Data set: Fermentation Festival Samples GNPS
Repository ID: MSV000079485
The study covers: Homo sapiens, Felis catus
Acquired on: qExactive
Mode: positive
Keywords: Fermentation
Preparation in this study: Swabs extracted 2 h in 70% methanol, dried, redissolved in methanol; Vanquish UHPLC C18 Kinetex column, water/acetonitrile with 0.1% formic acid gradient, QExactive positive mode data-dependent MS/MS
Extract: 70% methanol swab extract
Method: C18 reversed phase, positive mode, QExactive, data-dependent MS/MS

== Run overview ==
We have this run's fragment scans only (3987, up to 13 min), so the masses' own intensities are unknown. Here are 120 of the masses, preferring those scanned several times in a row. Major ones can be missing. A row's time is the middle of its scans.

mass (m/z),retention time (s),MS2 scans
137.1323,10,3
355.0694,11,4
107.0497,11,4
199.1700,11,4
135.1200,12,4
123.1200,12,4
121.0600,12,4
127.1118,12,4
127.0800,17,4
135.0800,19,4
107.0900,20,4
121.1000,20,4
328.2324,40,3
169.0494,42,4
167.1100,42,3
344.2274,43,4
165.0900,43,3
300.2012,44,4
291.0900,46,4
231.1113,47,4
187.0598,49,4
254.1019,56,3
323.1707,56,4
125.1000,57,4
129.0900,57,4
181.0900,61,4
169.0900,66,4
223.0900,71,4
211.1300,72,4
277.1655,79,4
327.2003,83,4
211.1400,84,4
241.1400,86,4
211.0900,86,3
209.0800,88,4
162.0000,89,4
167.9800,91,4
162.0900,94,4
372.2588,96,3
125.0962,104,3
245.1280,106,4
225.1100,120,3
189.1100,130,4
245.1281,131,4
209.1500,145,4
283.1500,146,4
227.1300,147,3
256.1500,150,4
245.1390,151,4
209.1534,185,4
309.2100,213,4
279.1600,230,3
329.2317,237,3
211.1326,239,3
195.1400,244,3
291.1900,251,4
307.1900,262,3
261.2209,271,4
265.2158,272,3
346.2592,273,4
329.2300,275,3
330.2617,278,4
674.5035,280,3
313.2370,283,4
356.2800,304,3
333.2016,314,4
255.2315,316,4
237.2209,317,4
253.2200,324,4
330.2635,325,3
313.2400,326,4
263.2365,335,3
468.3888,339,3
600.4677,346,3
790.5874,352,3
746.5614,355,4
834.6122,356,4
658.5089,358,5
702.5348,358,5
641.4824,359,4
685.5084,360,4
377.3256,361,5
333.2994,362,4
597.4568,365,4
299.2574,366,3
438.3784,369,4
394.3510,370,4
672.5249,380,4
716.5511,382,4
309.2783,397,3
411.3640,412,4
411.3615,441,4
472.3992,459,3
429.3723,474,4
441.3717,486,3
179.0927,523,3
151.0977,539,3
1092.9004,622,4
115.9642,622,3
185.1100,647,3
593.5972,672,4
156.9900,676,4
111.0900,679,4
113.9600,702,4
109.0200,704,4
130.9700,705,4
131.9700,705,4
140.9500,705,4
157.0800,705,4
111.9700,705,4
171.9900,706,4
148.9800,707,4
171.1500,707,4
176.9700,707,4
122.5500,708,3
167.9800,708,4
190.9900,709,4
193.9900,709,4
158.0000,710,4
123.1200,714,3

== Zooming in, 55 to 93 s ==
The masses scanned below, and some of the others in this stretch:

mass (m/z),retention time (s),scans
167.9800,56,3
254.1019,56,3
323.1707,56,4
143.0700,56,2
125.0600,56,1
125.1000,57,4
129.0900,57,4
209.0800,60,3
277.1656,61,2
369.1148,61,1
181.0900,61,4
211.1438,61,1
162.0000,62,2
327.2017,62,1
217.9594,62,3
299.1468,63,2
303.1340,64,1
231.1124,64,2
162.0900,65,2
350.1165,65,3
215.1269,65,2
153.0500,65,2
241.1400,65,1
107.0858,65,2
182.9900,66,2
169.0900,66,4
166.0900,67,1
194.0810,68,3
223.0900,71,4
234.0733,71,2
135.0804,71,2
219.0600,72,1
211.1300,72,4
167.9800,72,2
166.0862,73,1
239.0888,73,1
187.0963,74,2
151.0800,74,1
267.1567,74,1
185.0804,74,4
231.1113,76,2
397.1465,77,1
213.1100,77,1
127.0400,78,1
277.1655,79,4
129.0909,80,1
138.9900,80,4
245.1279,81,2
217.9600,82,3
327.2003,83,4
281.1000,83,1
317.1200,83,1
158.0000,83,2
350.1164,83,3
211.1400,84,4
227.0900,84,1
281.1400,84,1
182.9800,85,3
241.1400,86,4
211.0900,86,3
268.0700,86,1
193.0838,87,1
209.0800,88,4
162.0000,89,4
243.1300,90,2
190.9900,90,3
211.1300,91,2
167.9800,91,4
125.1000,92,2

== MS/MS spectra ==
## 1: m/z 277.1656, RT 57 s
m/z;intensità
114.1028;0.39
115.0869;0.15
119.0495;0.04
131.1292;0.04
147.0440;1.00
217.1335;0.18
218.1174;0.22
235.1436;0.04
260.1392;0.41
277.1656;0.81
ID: [M+H]+ of C14H20N4O2. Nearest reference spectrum Coumaroyl agmatine, NC(N)=NCCCCNC(=O)C=Cc1ccc(O)cc1; the fit is partial, so an isomer is as likely. Compound class: Cinnamic acids and derivatives.
Peak formulas, by exact mass: 277.1656: C14H21N4O2+ precursor | 260.1392: C14H18N3O2+ loss of NH3 | 235.1436: C13H19N2O2+ loss of CH2N2 | 218.1174: C13H16NO2+ loss of CH5N3 | 217.1335: C13H17N2O+ loss of CH4N2O | 147.0440: C9H7O2+ | 131.1292: C5H15N4+ | 119.0495: C8H7O+ | 115.0869: C5H11N2O+ | 114.1028: C5H12N3+

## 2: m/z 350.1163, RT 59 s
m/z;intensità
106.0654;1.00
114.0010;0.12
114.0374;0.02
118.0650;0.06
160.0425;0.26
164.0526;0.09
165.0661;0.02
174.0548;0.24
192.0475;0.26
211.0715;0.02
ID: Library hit: Ampicillin; C16H19N3O4S; [M+H]+; CC1(C)SC2C(NC(=O)C(N)c3ccccc3)C(=O)N2C1C(=O)O.
Peak formulas, by exact mass: 211.0715: C9H11N2O4+ | 192.0475: C10H10NOS+ | 174.0548: C10H8NO2+ | 165.0661: C8H9N2O2+ | 164.0526: C9H10NS+ | 160.0425: C6H10NO2S+ | 118.0650: C8H8N+ | 114.0374: C5H8NS+ | 114.0010: C4H4NOS+ | 106.0654: C7H8N+ from *C(N)c1ccccc1

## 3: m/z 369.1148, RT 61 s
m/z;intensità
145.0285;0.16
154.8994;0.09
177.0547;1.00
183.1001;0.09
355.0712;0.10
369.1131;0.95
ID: Not annotated.

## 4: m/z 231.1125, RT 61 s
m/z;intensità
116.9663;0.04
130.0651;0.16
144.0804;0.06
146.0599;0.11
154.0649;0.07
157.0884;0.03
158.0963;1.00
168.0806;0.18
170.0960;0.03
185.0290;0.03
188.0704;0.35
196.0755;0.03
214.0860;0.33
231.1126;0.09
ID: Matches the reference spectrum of Tetrahydroharman-3-carboxylic acid. Formula C13H14N2O2, ion [M+H]+, structure CC1NC(C(=O)O)Cc2c1[nH]c1ccccc21.
Peak formulas, by exact mass: 231.1126: C13H15N2O2+ precursor | 214.0860: C13H12NO2+ loss of NH3 | 196.0755: C13H10NO+ loss of H2O + NH3 | 188.0704: C11H10NO2+ loss of C2H5N | 170.0960: C12H12N+ loss of CH3NO2 | 168.0806: C12H10N+ loss of CH5NO2 | 158.0963: C11H12N+ loss of C2H3NO2 | 154.0649: C11H8N+ loss of C2H7NO2 | 146.0599: C9H8NO+ loss of C4H7NO | 144.0804: C10H10N+ loss of C3H5NO2 | 130.0651: C9H8N+ indolylmethyl (quinolinium)

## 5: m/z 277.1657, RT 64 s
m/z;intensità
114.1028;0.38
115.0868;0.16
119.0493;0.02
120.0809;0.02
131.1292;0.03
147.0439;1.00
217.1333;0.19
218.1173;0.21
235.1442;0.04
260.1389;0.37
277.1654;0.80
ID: Level 3: C14H20N4O2 | [M+H]+ | Coumaroyl agmatine or isomer | NC(N)=NCCCCNC(=O)C=Cc1ccc(O)cc1. Class: Phenylpropanoids and polyketides > Cinnamic acids and derivatives.
Peak formulas, by exact mass: 277.1654: C14H21N4O2+ precursor | 260.1389: C14H18N3O2+ loss of NH3 | 235.1442: C13H19N2O2+ loss of CH2N2 | 218.1173: C13H16NO2+ loss of CH5N3 | 217.1333: C13H17N2O+ loss of CH4N2O | 147.0439: C9H7O2+ | 131.1292: C5H15N4+ | 119.0493: C8H7O+ | 115.0868: C5H11N2O+ | 114.1028: C5H12N3+

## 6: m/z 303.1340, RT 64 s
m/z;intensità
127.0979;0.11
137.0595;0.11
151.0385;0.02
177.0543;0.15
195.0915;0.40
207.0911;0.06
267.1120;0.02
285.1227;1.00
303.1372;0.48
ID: Low-mass fragments fit 127.0979 C5H11N4+.

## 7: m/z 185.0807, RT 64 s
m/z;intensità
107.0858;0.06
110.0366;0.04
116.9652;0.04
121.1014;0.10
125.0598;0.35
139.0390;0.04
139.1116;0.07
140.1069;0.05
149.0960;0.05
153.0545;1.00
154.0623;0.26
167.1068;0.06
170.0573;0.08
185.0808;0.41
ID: Level 3: C9H12O4 | [M+H]+ | 3,4,5-Trimethoxyphenol or isomer | c1(OC)cc(O)cc(OC)c1OC.
Peak formulas, by exact mass: 185.0808: C9H13O4+ precursor | 154.0623: C8H10O3+• | 153.0545: C8H9O3+ loss of CH4O | 139.0390: C7H7O3+ loss of C2H6O | 125.0598: C7H9O2+ loss of C2H4O2

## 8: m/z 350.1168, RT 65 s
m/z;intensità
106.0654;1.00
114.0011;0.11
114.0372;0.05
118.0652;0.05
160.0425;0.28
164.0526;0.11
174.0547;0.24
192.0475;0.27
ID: Putatively Ampicillin (C16H19N3O4S, [M+H]+): CC1(C)SC2C(NC(=O)C(N)c3ccccc3)C(=O)N2C1C(=O)O. (Lactams).
Peak formulas, by exact mass: 192.0475: C10H10NOS+ | 174.0547: C10H8NO2+ | 164.0526: C9H10NS+ | 160.0425: C6H10NO2S+ | 118.0652: C8H8N+ | 114.0372: C5H8NS+ | 114.0011: C4H4NOS+ | 106.0654: C7H8N+ from *C(N)c1ccccc1

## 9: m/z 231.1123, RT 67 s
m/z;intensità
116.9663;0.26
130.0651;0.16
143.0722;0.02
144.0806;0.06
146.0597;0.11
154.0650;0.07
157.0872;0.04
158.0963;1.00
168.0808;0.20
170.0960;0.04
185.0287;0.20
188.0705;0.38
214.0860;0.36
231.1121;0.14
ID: Neutral formula C13H14N2O2 ([M+H]+); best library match Tetrahydroharman-3-carboxylic acid, SMILES CC1NC(C(=O)O)Cc2c1[nH]c1ccccc21. No standard was run, so an isomer is possible.
Peak formulas, by exact mass: 231.1121: C13H15N2O2+ precursor | 214.0860: C13H12NO2+ loss of NH3 | 188.0705: C11H10NO2+ loss of C2H5N | 170.0960: C12H12N+ loss of CH3NO2 | 168.0808: C12H10N+ loss of CH5NO2 | 158.0963: C11H12N+ loss of C2H3NO2 | 154.0650: C11H8N+ loss of C2H7NO2 | 146.0597: C9H8NO+ loss of C4H7NO | 144.0806: C10H10N+ loss of C3H5NO2 | 130.0651: C9H8N+ indolylmethyl (quinolinium)

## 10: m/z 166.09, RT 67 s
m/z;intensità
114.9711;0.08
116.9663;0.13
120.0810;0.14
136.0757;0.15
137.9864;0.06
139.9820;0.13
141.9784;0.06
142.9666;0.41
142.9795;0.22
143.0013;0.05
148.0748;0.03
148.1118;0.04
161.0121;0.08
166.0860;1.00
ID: No annotation.

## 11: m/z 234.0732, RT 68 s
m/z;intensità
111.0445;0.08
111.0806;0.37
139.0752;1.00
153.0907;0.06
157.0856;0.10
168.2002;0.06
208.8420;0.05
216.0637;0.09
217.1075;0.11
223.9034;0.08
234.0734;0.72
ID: Low-mass fragments fit 157.0856 C8H13O3+, 111.0806 C7H11O+, 111.0445 C6H7O2+.

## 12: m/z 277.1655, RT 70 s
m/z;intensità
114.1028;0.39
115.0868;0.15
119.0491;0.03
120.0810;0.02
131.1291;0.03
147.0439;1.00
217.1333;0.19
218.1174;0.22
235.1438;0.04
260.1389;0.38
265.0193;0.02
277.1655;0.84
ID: Formula C14H20N4O2, ion [M+H]+. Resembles Coumaroyl agmatine (c1(C=CC(=O)NCCCCN=C(N)N)ccc(O)cc1) but not peak for peak; possibly an isomer.
Peak formulas, by exact mass: 277.1655: C14H21N4O2+ precursor | 260.1389: C14H18N3O2+ loss of NH3 | 235.1438: C13H19N2O2+ loss of CH2N2 | 218.1174: C13H16NO2+ loss of CH5N3 | 217.1333: C13H17N2O+ loss of CH4N2O | 147.0439: C9H7O2+ | 131.1291: C5H15N4+ | 119.0491: C8H7O+ | 115.0868: C5H11N2O+ | 114.1028: C5H12N3+

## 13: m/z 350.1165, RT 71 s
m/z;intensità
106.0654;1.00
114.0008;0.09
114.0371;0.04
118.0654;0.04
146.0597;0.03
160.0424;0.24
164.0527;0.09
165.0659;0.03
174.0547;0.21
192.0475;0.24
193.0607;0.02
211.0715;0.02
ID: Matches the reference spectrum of Ampicillin. Formula C16H19N3O4S, ion [M+H]+, structure CC1(C)SC2C(NC(=O)C(N)c3ccccc3)C(=O)N2C1C(=O)O. Class: Lactams.
Peak formulas, by exact mass: 211.0715: C9H11N2O4+ | 193.0607: C9H9N2O3+ | 192.0475: C10H10NOS+ | 174.0547: C10H8NO2+ | 165.0659: C8H9N2O2+ | 164.0527: C9H10NS+ | 160.0424: C6H10NO2S+ | 146.0597: C9H8NO+ | 118.0654: C8H8N+ | 114.0371: C5H8NS+ | 114.0008: C4H4NOS+ | 106.0654: C7H8N+ from *C(N)c1ccccc1

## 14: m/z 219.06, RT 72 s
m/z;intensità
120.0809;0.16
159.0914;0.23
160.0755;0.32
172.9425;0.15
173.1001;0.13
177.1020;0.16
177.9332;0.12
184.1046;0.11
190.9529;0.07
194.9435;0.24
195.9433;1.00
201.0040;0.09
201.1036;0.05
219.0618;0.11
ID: Low-mass fragments fit 159.0914 C10H11N2+, 120.0809 C8H10N+.

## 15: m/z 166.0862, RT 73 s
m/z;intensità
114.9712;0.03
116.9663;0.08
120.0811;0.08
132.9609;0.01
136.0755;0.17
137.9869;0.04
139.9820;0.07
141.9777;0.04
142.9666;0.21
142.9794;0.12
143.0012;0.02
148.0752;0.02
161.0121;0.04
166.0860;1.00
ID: Low-mass fragments fit 136.0755 C8H10NO+, 120.0811 C8H10N+.

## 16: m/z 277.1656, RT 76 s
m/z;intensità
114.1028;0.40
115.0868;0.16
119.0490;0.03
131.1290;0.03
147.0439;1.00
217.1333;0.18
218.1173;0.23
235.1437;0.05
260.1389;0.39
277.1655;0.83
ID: Level 3: C14H20N4O2 | [M+H]+ | Coumaroyl agmatine or isomer | NC(N)=NCCCCNC(=O)C=Cc1ccc(O)cc1.
Peak formulas, by exact mass: 277.1655: C14H21N4O2+ precursor | 260.1389: C14H18N3O2+ loss of NH3 | 235.1437: C13H19N2O2+ loss of CH2N2 | 218.1173: C13H16NO2+ loss of CH5N3 | 217.1333: C13H17N2O+ loss of CH4N2O | 147.0439: C9H7O2+ | 131.1290: C5H15N4+ | 119.0490: C8H7O+ | 115.0868: C5H11N2O+ | 114.1028: C5H12N3+

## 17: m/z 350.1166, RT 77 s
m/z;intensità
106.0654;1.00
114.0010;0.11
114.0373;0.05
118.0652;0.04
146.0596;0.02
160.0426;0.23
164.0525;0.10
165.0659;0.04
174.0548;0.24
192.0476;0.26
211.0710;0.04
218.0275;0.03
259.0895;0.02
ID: Putatively Ampicillin (C16H19N3O4S, [M+H]+): CC1(C)SC2C(NC(=O)C(N)c3ccccc3)C(=O)N2C1C(=O)O. Class: Lactams.
Peak formulas, by exact mass: 259.0895: C14H15N2OS+ loss of C2H5NO3 | 218.0275: C11H8NO2S+ | 211.0710: C9H11N2O4+ | 192.0476: C10H10NOS+ | 174.0548: C10H8NO2+ | 165.0659: C8H9N2O2+ | 164.0525: C9H10NS+ | 160.0426: C6H10NO2S+ | 146.0596: C9H8NO+ | 118.0652: C8H8N+ | 114.0373: C5H8NS+ | 114.0010: C4H4NOS+ | 106.0654: C7H8N+ from *C(N)c1ccccc1

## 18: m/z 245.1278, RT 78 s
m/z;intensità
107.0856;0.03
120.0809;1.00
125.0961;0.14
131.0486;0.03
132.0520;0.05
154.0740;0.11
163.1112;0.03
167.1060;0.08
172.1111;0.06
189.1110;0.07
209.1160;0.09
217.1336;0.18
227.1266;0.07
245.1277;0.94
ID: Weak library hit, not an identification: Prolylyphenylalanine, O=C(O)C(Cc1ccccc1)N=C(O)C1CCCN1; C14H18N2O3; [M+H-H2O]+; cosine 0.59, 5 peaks. Low-mass fragments fit 125.0961 C8H13O+, 120.0809 C8H10N+.

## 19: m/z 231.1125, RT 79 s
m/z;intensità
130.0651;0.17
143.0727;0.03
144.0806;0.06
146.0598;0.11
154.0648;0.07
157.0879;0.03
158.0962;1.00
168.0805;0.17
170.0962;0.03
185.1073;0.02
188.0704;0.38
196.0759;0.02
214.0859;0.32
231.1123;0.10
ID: [M+H]+, C13H14N2O2, CC1NC(C(=O)O)Cc2c1[nH]c1ccccc21, Tetrahydroharman-3-carboxylic acid [level 2].
Peak formulas, by exact mass: 231.1123: C13H15N2O2+ precursor | 214.0859: C13H12NO2+ loss of NH3 | 196.0759: C13H10NO+ loss of H2O + NH3 | 188.0704: C11H10NO2+ loss of C2H5N | 185.1073: C12H13N2+ loss of CH2O2 | 170.0962: C12H12N+ loss of CH3NO2 | 168.0805: C12H10N+ loss of CH5NO2 | 158.0962: C11H12N+ loss of C2H3NO2 | 154.0648: C11H8N+ loss of C2H7NO2 | 146.0598: C9H8NO+ loss of C4H7NO | 144.0806: C10H10N+ loss of C3H5NO2 | 130.0651: C9H8N+ indolylmethyl (quinolinium)

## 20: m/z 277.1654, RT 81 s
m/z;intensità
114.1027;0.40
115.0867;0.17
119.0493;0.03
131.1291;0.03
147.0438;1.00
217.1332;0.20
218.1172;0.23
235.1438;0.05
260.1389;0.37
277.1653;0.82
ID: Formula C14H20N4O2, ion [M+H]+. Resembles Coumaroyl agmatine (NC(N)=NCCCCNC(=O)C=Cc1ccc(O)cc1) but not peak for peak; possibly an isomer. Compound class: Cinnamic acids and derivatives.
Peak formulas, by exact mass: 277.1653: C14H21N4O2+ precursor | 260.1389: C14H18N3O2+ loss of NH3 | 235.1438: C13H19N2O2+ loss of CH2N2 | 218.1172: C13H16NO2+ loss of CH5N3 | 217.1332: C13H17N2O+ loss of CH4N2O | 147.0438: C9H7O2+ | 131.1291: C5H15N4+ | 119.0493: C8H7O+ | 115.0867: C5H11N2O+ | 114.1027: C5H12N3+

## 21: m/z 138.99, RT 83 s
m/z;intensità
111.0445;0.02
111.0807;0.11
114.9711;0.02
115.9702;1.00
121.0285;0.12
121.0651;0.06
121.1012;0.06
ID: No confident match or formula.

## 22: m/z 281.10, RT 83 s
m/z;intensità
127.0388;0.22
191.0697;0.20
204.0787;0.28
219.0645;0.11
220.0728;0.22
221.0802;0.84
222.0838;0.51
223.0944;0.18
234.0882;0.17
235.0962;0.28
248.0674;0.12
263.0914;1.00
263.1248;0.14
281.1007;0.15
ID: Low-mass fragments fit 127.0388 C6H7O3+.

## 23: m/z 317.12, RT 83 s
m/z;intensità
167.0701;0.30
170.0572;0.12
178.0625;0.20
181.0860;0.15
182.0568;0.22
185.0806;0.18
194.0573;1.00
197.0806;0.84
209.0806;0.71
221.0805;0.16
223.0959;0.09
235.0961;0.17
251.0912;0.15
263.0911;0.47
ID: No annotation.

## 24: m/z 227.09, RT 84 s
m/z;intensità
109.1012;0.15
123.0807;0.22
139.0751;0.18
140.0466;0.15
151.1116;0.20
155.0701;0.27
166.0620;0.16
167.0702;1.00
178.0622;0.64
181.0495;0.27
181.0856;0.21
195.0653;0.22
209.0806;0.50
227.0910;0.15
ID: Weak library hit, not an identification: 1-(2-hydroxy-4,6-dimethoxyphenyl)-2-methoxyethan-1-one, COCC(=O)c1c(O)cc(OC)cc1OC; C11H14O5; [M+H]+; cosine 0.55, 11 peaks. Low-mass fragments fit 155.0701 C8H11O3+, 151.1116 C10H15O+, 123.0807 C8H11O+, 109.1012 C8H13+.

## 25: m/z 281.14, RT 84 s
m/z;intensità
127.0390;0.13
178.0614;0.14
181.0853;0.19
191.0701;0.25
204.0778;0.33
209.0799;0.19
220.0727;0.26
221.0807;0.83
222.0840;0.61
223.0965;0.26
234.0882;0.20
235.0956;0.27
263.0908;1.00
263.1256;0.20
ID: Likely calcium adduct ion: CaC12H26O3Na+.

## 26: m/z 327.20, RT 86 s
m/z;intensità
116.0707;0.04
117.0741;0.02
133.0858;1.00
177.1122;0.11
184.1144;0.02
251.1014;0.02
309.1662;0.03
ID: Low-mass fragments fit 133.0858 C6H13O3+.

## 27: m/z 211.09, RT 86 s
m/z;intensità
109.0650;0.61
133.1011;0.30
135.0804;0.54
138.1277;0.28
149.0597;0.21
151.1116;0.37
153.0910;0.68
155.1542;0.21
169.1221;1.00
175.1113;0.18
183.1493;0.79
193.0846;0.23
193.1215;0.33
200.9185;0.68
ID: Low-mass fragments fit 151.1116 C10H15O+, 135.0804 C9H11O+, 133.1011 C10H13+, 109.0650 C7H9O+.

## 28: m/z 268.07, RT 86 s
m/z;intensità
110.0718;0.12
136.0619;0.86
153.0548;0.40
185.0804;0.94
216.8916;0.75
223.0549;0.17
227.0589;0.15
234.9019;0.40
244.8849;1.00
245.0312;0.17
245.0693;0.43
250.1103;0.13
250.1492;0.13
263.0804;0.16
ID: Low-mass fragments fit 136.0619 C5H6N5+.

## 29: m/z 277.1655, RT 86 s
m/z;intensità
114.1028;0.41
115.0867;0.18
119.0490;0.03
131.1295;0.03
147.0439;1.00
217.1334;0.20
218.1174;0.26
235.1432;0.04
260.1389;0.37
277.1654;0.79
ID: Tentative: Coumaroyl agmatine (C14H20N4O2, [M+H]+), NC(N)=NCCCCNC(=O)C=Cc1ccc(O)cc1, or a close isomer. Belongs to Phenylpropanoids and polyketides > Cinnamic acids and derivatives.
Peak formulas, by exact mass: 277.1654: C14H21N4O2+ precursor | 260.1389: C14H18N3O2+ loss of NH3 | 235.1432: C13H19N2O2+ loss of CH2N2 | 218.1174: C13H16NO2+ loss of CH5N3 | 217.1334: C13H17N2O+ loss of CH4N2O | 147.0439: C9H7O2+ | 131.1295: C5H15N4+ | 119.0490: C8H7O+ | 115.0867: C5H11N2O+ | 114.1028: C5H12N3+

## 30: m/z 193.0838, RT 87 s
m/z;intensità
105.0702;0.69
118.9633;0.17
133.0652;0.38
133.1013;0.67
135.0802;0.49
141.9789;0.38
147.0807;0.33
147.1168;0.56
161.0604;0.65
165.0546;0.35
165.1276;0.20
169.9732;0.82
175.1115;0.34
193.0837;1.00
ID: Low-mass fragments fit 135.0802 C9H11O+.

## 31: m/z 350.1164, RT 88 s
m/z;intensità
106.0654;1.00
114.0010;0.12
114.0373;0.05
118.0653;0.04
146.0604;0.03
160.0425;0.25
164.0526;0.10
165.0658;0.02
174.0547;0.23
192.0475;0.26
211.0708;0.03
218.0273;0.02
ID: C16H19N3O4S, seen as [M+H]+. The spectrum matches Ampicillin, c1ccccc1C(N)C(=O)NC1C(=O)N2C1SC(C)(C)C2C(=O)O (MSI level 2). Class: Organoheterocyclic compounds > Lactams.
Peak formulas, by exact mass: 218.0273: C11H8NO2S+ | 211.0708: C9H11N2O4+ | 192.0475: C10H10NOS+ | 174.0547: C10H8NO2+ | 165.0658: C8H9N2O2+ | 164.0526: C9H10NS+ | 160.0425: C6H10NO2S+ | 146.0604: C9H8NO+ | 118.0653: C8H8N+ | 114.0373: C5H8NS+ | 114.0010: C4H4NOS+ | 106.0654: C7H8N+ from *C(N)c1ccccc1

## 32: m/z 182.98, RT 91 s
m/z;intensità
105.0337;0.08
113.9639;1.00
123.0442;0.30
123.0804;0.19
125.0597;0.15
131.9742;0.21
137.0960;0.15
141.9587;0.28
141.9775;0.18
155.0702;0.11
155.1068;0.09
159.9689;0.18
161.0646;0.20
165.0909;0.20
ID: Not annotated.

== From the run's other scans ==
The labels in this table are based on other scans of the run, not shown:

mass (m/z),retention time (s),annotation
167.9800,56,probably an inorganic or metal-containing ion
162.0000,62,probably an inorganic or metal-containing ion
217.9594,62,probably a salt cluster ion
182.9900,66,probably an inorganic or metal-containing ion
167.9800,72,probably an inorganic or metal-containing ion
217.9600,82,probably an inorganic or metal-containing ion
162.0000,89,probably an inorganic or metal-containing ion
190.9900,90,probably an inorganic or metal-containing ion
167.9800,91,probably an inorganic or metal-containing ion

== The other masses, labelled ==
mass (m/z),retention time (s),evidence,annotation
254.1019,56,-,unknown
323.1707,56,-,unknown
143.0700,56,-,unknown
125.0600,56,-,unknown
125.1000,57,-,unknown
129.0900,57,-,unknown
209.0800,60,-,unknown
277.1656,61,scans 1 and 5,"tentatively Coumaroyl agmatine or an isomer, C14H20N4O2 [M+H]+"
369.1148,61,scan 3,unknown
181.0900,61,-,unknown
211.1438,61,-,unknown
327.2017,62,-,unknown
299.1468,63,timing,probably [M+Na]+ of the molecule that gives 277.1656 (tentatively Coumaroyl agmatine or an isomer)
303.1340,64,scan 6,unknown
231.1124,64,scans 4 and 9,"putatively Tetrahydroharman-3-carboxylic acid, C13H14N2O2 [M+H]+"
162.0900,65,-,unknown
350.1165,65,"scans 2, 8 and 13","putatively Ampicillin, C16H19N3O4S [M+H]+"
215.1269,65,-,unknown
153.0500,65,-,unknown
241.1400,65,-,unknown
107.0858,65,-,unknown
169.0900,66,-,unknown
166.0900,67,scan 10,unknown
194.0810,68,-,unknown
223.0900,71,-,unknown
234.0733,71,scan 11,unknown
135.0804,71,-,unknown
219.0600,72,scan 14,unknown
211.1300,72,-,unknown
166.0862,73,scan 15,unknown
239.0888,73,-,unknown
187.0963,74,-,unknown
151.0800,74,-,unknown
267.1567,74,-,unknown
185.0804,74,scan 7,"tentatively 3,4,5-Trimethoxyphenol or an isomer, C9H12O4 [M+H]+"
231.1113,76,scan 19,"putatively Tetrahydroharman-3-carboxylic acid, C13H14N2O2 [M+H]+"
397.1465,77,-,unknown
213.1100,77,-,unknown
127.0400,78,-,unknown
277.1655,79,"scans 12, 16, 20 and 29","tentatively Coumaroyl agmatine or an isomer, C14H20N4O2 [M+H]+"
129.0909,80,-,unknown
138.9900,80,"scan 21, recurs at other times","unknown (perhaps background, or a peak's tail)"
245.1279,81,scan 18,unknown
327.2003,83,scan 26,unknown
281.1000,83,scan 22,unknown
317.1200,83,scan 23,unknown
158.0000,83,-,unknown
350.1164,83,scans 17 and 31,"putatively Ampicillin, C16H19N3O4S [M+H]+"
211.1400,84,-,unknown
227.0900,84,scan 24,unknown
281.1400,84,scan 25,probably a calcium adduct ion
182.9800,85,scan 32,unknown
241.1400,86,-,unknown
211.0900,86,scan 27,unknown
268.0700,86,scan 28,unknown
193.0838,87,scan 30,unknown
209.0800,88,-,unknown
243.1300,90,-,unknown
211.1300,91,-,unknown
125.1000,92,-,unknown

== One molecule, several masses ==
- At 61 s, 2 masses probably come from one molecule, tentatively Coumaroyl agmatine or an isomer (C14H20N4O2): 277.1656 [M+H]+ and 299.1468 [M+Na]+.